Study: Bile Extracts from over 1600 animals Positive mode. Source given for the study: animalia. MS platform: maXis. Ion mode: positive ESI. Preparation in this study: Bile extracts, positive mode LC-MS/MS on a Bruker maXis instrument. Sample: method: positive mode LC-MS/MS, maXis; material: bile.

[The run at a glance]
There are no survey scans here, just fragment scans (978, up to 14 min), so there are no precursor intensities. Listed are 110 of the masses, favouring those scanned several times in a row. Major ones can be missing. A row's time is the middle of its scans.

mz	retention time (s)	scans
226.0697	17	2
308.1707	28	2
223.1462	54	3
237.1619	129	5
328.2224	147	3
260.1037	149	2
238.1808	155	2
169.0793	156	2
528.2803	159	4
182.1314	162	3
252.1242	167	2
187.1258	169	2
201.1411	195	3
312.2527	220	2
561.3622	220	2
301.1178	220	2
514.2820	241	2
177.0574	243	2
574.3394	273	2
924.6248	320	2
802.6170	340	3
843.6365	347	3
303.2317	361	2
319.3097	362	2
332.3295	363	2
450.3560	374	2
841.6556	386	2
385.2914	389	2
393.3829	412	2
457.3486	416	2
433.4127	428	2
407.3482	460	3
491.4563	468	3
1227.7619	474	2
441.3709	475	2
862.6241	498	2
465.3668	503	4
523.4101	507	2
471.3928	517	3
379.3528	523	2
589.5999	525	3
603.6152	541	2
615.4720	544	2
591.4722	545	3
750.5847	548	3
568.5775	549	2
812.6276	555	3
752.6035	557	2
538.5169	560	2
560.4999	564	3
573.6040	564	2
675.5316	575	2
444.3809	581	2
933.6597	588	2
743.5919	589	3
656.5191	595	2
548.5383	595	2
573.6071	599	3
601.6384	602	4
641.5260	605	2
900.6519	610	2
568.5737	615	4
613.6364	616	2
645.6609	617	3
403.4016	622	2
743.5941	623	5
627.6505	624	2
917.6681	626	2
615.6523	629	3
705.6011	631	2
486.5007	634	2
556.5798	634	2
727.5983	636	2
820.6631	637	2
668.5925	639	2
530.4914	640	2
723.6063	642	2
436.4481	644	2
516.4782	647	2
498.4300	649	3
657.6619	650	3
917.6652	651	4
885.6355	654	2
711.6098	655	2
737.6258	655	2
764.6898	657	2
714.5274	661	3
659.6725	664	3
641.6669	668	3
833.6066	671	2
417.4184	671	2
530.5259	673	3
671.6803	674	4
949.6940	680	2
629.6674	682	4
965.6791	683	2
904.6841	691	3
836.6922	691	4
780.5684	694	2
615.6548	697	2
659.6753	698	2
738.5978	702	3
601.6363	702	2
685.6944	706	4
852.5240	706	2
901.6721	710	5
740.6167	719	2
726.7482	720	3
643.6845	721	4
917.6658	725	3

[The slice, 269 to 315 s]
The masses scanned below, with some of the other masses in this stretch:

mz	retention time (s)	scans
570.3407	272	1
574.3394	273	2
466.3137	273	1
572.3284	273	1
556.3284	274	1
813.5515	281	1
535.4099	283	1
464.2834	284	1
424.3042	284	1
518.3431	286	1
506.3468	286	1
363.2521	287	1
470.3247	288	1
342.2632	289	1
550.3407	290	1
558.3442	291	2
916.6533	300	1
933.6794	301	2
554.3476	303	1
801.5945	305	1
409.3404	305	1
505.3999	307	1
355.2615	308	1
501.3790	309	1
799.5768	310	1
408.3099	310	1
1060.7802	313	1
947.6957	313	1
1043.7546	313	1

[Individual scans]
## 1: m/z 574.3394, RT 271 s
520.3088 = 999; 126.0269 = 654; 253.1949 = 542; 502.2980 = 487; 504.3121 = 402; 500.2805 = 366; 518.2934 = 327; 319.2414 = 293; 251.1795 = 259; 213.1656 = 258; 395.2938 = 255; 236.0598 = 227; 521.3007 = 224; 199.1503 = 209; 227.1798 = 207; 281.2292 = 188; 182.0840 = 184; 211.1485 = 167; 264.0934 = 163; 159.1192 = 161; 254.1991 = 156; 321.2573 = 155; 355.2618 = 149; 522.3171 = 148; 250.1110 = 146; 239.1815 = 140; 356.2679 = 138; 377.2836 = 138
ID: Likely CC(CCC(O)C(C)C(=O)NCCS(=O)(=O)O)C1CCC2C3C(O)CC4CC(O)CCC4(C)C3CC(O)C12C or a close isomer (C29H51NO8S, [M+H]+). Likely class: Steroids and steroid derivatives.
Assigned peaks:
m/z 520.3088 C29H46NO5S+
m/z 502.2980 C29H44NO4S+
m/z 395.2938 C27H39O2+
m/z 377.2836 C27H37O+
m/z 281.2292 C18H33S+
m/z 253.1949 C19H25+
m/z 251.1795 C19H23+
m/z 250.1110 C10H20NO4S+
m/z 239.1815 C15H27S+
m/z 236.0598 C8H14NO5S+
m/z 227.1798 C17H23+
m/z 213.1656 C16H21+
m/z 211.1485 C16H19+
m/z 199.1503 C12H23S+
m/z 182.0840 C6H16NO3S+
m/z 159.1192 C9H19S+
Candidates for C29H51NO8S [M+H]+, with the chance of each:
CC(CCC(O)C(C)C(=O)NCCS(=O)(=O)O)C1CCC2C3C(O)CC4CC(O)CCC4(C)C3CC(O)C12C 0.27
none of these 0.73

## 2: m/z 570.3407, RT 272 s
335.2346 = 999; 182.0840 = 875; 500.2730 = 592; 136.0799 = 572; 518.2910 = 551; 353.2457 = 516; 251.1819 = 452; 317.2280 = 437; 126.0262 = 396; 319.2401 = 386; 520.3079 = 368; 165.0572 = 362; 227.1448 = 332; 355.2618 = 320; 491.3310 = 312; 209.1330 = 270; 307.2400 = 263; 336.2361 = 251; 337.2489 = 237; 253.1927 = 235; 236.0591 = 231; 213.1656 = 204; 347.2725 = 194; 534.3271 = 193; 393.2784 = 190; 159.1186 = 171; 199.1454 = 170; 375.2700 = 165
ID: Ion formula probably C33H48NO7+.

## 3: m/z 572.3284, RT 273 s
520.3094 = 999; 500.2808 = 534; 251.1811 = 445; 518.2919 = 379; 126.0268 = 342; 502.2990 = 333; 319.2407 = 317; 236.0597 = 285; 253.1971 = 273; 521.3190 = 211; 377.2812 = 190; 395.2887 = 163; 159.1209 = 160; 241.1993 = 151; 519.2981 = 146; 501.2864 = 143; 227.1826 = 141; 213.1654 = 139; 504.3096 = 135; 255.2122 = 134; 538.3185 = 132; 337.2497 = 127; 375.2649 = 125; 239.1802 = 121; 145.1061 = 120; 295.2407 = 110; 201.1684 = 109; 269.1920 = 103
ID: Composition C29H50NO8S+; not identified further. Likely class: Steroids and steroid derivatives.
Assigned peaks:
m/z 518.2919 C29H44NO5S+
m/z 295.2407 C22H31+
m/z 255.2122 C19H27+
m/z 241.1993 C15H29S+
m/z 239.1802 C18H23+
m/z 236.0597 C8H14NO5S+
m/z 227.1826 C14H27S+
m/z 213.1654 C16H21+
m/z 201.1684 C12H25S+
m/z 159.1209 C9H19S+

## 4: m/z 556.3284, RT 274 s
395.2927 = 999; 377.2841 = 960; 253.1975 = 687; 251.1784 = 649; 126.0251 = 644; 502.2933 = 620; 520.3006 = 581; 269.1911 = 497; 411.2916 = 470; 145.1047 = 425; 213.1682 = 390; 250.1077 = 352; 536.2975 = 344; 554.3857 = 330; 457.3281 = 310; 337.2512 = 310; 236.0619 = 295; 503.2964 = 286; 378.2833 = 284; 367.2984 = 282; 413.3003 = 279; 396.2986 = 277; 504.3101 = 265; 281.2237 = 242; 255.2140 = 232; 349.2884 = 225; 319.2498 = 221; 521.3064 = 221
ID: Composition C29H50NO7S+; not identified further. Likely class: Steroids and steroid derivatives.
Assigned peaks:
m/z 502.2933 C26H46O7S+•
m/z 457.3281 C29H45O4+
m/z 395.2927 C27H39O2+
m/z 377.2841 C27H37O+
m/z 367.2984 C26H39O+
m/z 349.2884 C26H37+
m/z 319.2498 C17H35O5+
m/z 269.1911 C19H25O+
m/z 255.2140 C16H31S+
m/z 253.1975 C16H29S+
m/z 251.1784 C19H23+
m/z 250.1077 C13H16NO4+
m/z 213.1682 C13H25S+
m/z 145.1047 C8H17S+
Candidates for C29H49NO7S [M+H]+, with the chance of each:
CC(CCCC(C)C1CCC2C3C(O)CC4CC(=O)CCC4(C)C3CC(O)C12C)C(=O)NCCS(=O)(=O)O (in silico) 0.10
none of these 0.90

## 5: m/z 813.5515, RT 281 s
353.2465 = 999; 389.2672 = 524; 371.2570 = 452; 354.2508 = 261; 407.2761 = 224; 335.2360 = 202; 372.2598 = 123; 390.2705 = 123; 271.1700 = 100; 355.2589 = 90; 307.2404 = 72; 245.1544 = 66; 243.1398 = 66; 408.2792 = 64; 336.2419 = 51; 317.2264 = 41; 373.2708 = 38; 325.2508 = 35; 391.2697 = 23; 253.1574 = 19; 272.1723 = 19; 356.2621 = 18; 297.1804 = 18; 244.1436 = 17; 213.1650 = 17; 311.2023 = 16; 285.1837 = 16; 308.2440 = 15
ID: Composition C48H77O10+; not identified further. Likely class: Steroids and steroid derivatives.
Assigned peaks:
m/z 407.2761 C31H35+
m/z 389.2672 C24H37O4+
m/z 371.2570 C24H35O3+
m/z 353.2465 C24H33O2+
m/z 335.2360 C24H31O+
m/z 317.2264 C24H29+
m/z 307.2404 C23H31+
m/z 271.1700 C18H23O2+
m/z 245.1544 C16H21O2+
m/z 243.1398 C16H19O2+

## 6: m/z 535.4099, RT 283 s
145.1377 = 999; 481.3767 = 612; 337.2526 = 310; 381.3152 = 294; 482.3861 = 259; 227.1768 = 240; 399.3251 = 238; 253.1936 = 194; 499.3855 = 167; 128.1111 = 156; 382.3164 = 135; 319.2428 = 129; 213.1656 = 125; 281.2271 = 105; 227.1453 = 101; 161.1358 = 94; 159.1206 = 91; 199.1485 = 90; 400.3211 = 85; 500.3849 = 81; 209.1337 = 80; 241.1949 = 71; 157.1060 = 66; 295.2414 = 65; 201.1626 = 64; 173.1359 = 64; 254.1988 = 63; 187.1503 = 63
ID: Composition C31H55N2O5+; not identified further.

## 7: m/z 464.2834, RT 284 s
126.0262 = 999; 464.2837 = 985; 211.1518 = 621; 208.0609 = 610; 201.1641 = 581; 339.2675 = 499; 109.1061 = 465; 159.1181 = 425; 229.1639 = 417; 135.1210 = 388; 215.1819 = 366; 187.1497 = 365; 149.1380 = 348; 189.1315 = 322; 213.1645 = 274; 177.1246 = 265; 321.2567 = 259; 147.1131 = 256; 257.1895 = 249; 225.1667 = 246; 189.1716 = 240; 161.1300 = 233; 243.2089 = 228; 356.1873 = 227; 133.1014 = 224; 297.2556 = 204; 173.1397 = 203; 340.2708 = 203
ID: Ion formula probably C26H42NO4S+. Likely class: Steroids and steroid derivatives.
Assigned peaks:
m/z 464.2837 C26H42NO4S+ (precursor)
m/z 356.1873 C18H30NO4S+
m/z 339.2675 C24H35O+
m/z 321.2567 C24H33+
m/z 297.2556 C22H33+
m/z 257.1895 C18H25O+
m/z 229.1639 C13H25OS+
m/z 225.1667 C14H25S+
m/z 215.1819 C13H27S+
m/z 213.1645 C16H21+
m/z 211.1518 C13H23S+
m/z 208.0609 C10H10NO4+
m/z 201.1641 C15H21+
m/z 189.1315 C10H21OS+
m/z 187.1497 C14H19+
m/z 159.1181 C12H15+
m/z 133.1014 C10H13+

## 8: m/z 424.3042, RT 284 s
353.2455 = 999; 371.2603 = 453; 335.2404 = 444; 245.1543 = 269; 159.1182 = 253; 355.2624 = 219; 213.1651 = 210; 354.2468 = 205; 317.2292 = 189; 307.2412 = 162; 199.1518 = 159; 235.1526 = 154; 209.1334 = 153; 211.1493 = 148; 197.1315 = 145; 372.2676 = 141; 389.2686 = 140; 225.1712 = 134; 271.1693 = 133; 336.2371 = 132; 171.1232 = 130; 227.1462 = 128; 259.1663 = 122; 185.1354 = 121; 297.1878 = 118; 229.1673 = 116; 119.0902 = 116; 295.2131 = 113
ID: Likely 3-Dehydrocholic acid, CC(CCC(=O)O)C1CCC2C3C(O)CC4CC(=O)CCC4(C)C3CC(O)C12C or a close isomer (C24H38O5, [M+NH4]+). Likely class: Steroids and steroid derivatives. This scan alone may not settle the call.
Assigned peaks:
m/z 389.2686 C24H37O4+
m/z 372.2676 C24H36O3+•
m/z 371.2603 C24H35O3+
m/z 353.2455 C24H33O2+
m/z 307.2412 C23H31+
m/z 295.2131 C17H29NO3+•
m/z 235.1526 C11H23O5+
m/z 213.1651 C16H21+
m/z 211.1493 C16H19+
m/z 209.1334 C16H17+
m/z 197.1315 C15H17+
Candidates for C24H38O5 [M+NH4]+, with the chance of each:
3-Dehydrocholic acid, CC(CCC(=O)O)C1CCC2C3C(O)CC4CC(=O)CCC4(C)C3CC(O)C12C 0.32
none of these 0.68

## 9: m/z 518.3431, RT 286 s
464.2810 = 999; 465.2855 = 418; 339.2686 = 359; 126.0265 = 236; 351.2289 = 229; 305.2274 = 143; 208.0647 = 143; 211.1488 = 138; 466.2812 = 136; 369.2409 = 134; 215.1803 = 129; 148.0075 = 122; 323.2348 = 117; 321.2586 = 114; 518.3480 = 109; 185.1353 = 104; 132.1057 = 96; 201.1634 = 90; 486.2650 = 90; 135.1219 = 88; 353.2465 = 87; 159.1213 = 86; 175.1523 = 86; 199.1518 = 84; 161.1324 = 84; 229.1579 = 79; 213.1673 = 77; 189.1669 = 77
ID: Low-mass fragments fit 161.1324 C12H17+.

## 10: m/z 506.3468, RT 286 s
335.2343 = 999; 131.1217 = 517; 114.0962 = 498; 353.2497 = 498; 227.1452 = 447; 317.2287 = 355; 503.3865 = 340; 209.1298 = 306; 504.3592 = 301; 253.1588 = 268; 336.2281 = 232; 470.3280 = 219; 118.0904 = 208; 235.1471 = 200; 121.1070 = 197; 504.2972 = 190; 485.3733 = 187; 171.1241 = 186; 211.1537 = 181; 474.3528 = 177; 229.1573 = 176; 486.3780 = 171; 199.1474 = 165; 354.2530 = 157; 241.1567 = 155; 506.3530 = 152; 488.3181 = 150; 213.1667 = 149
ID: Ion formula probably C29H48NO6+. Some main peaks are unassigned, so the spectrum may be mixed.

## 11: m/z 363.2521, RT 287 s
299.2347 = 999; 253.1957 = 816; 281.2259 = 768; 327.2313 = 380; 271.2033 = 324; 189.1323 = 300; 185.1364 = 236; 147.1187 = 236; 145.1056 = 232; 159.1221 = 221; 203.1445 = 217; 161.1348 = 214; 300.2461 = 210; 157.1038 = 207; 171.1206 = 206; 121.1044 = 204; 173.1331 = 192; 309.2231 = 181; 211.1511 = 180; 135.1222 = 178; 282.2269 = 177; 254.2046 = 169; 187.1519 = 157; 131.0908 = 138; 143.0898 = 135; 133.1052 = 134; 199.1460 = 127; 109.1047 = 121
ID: Neutral losses: 2 H2O to 327.2313, 3 H2O to 309.2231. Low-mass fragments fit 173.1331 C13H17+.

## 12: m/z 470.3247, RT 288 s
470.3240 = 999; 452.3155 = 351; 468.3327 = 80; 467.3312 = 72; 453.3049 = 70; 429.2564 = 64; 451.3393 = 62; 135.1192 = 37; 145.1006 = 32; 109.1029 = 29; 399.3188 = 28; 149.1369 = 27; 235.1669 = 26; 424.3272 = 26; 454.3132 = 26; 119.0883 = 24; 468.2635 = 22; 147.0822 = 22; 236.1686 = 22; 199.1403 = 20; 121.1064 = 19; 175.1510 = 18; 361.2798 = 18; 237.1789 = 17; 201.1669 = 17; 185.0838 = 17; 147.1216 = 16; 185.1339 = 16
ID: Ion formula probably C29H44NO4+.

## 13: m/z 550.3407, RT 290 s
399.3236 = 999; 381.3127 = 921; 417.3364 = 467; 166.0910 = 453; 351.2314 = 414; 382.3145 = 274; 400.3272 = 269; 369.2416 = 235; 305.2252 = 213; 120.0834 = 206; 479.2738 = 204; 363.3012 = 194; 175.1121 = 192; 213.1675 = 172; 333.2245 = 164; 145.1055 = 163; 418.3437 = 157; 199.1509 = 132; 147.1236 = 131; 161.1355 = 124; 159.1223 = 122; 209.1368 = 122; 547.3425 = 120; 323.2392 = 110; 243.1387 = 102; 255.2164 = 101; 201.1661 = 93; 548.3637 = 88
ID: Ion formula probably C27H52NO8S+.

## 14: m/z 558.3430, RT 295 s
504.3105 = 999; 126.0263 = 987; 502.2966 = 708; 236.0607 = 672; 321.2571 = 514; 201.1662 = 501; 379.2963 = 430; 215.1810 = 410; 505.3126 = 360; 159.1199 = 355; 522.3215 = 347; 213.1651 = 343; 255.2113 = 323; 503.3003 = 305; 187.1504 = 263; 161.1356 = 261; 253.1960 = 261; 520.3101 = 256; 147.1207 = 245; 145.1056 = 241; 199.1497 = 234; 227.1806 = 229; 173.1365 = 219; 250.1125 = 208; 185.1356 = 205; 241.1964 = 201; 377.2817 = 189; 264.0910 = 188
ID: C29H52NO7S+; most likely C29H51NO7S as [M+H]+. No structure assigned. Likely class: Steroids and steroid derivatives.
Assigned peaks:
m/z 522.3215 C29H48NO5S+
m/z 377.2817 C27H37O+
m/z 264.0910 C10H18NO5S+
m/z 255.2113 C19H27+
m/z 253.1960 C19H25+
m/z 250.1125 C10H20NO4S+
m/z 241.1964 C18H25+
m/z 236.0607 C8H14NO5S+
m/z 227.1806 C17H23+
m/z 215.1810 C16H23+
m/z 213.1651 C16H21+
m/z 201.1662 C12H25S+
m/z 199.1497 C15H19+
m/z 187.1504 C11H23S+
m/z 185.1356 C11H21S+
m/z 173.1365 C10H21S+
m/z 161.1356 C9H21S+
m/z 159.1199 C9H19S+
m/z 147.1207 C8H19S+
m/z 145.1056 C8H17S+
Candidates for C29H51NO7S [M+H]+, with the chance of each:
CC(CCC(O)C(C)C(=O)NCCS(=O)(=O)O)C1CCC2C3C(O)CC4CC(O)CCC4(C)C3CCC12C (in silico) 0.14
CC(CCCC(C)C1CCC2C3C(O)CC4CC(O)CCC4(C)C3CC(O)C12C)C(=O)NCCS(=O)(=O)O 0.06
CC(CCCC(C)C1CCC2C3C(O)CC4CC(O)CC(O)C4(C)C3CCC12C)C(=O)NCCS(=O)(=O)O 0.03
none of these 0.77

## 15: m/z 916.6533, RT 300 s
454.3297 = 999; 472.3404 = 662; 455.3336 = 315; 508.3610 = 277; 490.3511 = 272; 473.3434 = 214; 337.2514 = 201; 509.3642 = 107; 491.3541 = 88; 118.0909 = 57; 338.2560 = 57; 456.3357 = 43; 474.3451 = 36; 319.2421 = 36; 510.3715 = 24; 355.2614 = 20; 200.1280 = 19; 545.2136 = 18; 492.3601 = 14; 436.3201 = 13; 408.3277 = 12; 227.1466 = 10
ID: Ion formula probably C52H90N3O10+. This ion alone may not settle the call.

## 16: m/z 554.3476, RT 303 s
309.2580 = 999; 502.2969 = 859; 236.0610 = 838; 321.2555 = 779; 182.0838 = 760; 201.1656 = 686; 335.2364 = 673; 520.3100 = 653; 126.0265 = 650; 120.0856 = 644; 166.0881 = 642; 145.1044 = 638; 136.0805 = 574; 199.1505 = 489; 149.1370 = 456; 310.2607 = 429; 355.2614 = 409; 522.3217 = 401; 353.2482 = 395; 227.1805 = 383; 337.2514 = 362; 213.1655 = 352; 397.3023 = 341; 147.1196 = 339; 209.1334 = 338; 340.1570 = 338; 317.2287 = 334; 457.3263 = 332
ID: C33H48NO6+; most likely C33H47NO6 as [M+H]+. No structure assigned. Likely class: Steroids and steroid derivatives. This scan alone may not settle the call.
Assigned peaks:
m/z 522.3217 C32H44NO5+
m/z 520.3100 C32H42NO5+
m/z 502.2969 C32H40NO4+
m/z 355.2614 C24H35O2+
m/z 353.2482 C24H33O2+
m/z 340.1570 C20H22NO4+
m/z 337.2514 C24H33O+
m/z 335.2364 C24H31O+
m/z 321.2555 C24H33+
m/z 317.2287 C24H29+
m/z 309.2580 C23H33+
m/z 227.1805 C17H23+
m/z 213.1655 C16H21+
m/z 209.1334 C16H17+
Candidates for C33H47NO6 [M+H]+, with the chance of each:
CC(CCC(=O)NC(Cc1ccccc1)C(=O)O)C1CCC2C3C(=O)CC4CC(O)CCC4(C)C3CC(O)C12C (in silico) 0.13
none of these 0.87

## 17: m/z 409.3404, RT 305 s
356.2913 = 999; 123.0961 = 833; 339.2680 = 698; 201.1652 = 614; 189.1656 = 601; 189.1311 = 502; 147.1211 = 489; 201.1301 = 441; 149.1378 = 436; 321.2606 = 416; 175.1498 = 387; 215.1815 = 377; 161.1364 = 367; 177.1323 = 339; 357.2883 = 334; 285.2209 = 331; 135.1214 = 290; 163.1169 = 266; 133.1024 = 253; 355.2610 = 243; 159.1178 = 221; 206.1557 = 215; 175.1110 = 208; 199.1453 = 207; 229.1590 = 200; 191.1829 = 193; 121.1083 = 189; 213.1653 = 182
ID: Ion formula probably C24H45N2O3+. This scan alone may not settle the call. Some main peaks are unassigned, so the spectrum may be mixed.

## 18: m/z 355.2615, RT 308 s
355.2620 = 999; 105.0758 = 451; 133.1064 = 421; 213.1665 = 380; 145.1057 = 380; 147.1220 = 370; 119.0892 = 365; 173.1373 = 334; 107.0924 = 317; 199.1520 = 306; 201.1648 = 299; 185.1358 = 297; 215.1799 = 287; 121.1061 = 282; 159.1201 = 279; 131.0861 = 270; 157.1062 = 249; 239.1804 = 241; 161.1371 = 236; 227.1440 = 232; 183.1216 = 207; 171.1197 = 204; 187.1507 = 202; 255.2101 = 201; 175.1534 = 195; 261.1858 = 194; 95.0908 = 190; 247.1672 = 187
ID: Composition C24H35O2+; not identified further. Some main peaks are unassigned, so the spectrum may be mixed.

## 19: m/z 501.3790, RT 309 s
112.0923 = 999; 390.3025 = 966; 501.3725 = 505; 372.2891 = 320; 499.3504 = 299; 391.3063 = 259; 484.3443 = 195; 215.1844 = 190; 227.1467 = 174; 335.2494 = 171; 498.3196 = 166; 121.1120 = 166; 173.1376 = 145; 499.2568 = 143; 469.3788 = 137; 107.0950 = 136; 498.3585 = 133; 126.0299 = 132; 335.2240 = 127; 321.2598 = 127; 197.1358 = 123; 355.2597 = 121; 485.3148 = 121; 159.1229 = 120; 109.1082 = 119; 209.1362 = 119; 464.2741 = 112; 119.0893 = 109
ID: Low-mass fragments fit 159.1229 C6H15N4O+.

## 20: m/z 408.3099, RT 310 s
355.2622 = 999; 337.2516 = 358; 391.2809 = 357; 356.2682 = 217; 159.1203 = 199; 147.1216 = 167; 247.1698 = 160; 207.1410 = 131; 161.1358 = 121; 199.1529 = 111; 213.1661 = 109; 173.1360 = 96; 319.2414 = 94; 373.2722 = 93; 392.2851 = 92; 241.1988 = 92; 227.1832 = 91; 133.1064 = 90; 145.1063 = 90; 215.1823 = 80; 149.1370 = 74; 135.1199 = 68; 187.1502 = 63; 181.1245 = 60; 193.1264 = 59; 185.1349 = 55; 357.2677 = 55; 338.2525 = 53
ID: Ion formula probably C24H42NO4+. This ion alone may not settle the call.
Assigned peaks:
m/z 373.2722 C24H37O3+
m/z 355.2622 C24H35O2+
m/z 337.2516 C24H33O+
m/z 319.2414 C24H31+
m/z 247.1698 C16H23O2+

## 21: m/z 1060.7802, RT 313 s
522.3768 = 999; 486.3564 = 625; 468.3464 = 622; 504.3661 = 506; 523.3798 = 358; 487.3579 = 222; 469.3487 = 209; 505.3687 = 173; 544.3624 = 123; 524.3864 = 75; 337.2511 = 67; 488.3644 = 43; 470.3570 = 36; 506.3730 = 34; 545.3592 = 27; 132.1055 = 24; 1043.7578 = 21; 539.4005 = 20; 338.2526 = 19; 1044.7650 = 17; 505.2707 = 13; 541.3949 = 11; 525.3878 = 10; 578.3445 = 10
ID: C60H106N3O12+; most likely C30H51NO6 as [2M+NH4]+. No structure assigned. Likely class: Steroids and steroid derivatives. This ion alone may not settle the call.
Assigned peaks:
m/z 488.3644 C32H46N3O+

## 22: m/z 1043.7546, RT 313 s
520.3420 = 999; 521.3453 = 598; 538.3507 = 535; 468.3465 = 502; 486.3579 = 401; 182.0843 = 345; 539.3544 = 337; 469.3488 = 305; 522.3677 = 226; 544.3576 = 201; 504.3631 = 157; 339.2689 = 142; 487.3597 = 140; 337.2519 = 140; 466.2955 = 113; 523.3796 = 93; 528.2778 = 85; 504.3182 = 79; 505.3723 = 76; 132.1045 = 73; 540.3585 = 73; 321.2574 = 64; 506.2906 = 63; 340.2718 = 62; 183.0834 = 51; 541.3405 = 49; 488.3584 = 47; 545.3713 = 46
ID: Elutes with scan 21, and the two masses fit one molecule, C30H51NO6, as [2M+NH4]+ there and [2M+H]+ here. So this ion is probably C60H103N2O12+.

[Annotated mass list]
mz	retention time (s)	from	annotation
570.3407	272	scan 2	tentatively C33H48NO7+
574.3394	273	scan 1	likely CC(CCC(O)C(C)C(=O)NCCS(=O)(=O)O)C1CCC2C3C(O)CC4CC(O)CCC4(C)C3CC(O)C12C or an isomer, C29H51NO8S [M+H]+
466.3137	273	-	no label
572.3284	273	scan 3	C29H50NO8S+
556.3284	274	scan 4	C29H50NO7S+
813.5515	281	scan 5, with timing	probably [2M+H]+ of the molecule that gives 424.3042 (likely 3-Dehydrocholic acid or an isomer)
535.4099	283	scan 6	probably C31H55N2O5+
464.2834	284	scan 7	tentatively C26H42NO4S+
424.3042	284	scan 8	likely 3-Dehydrocholic acid or an isomer, C24H38O5 [M+NH4]+
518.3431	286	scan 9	no label
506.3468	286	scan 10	tentatively C29H48NO6+ (the spectrum may be mixed)
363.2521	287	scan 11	no label
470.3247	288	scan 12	tentatively C29H44NO4+
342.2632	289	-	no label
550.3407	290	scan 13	tentatively C27H52NO8S+
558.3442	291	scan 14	probably C29H51NO7S [M+H]+
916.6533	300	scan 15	tentatively C52H90N3O10+
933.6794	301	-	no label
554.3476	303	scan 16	probably C33H47NO6 [M+H]+
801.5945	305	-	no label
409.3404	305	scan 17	tentatively C24H45N2O3+ (the spectrum may be mixed)
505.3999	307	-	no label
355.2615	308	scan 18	probably C24H35O2+ (the spectrum may be mixed)
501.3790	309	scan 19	no label
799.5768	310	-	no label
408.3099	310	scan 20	tentatively C24H42NO4+
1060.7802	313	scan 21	probably C30H51NO6 [2M+NH4]+
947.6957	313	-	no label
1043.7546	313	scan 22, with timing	probably [2M+H]+ of the molecule that gives 1060.7802 (C30H51NO6)

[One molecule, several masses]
- At 284 s, 2 masses probably come from one molecule, likely 3-Dehydrocholic acid or an isomer (C24H38O5): 424.3042 [M+NH4]+ and 813.5515 [2M+H]+.
- At 313 s, 2 masses probably come from one molecule, C30H51NO6: 1060.7802 [2M+NH4]+ and 1043.7546 [2M+H]+.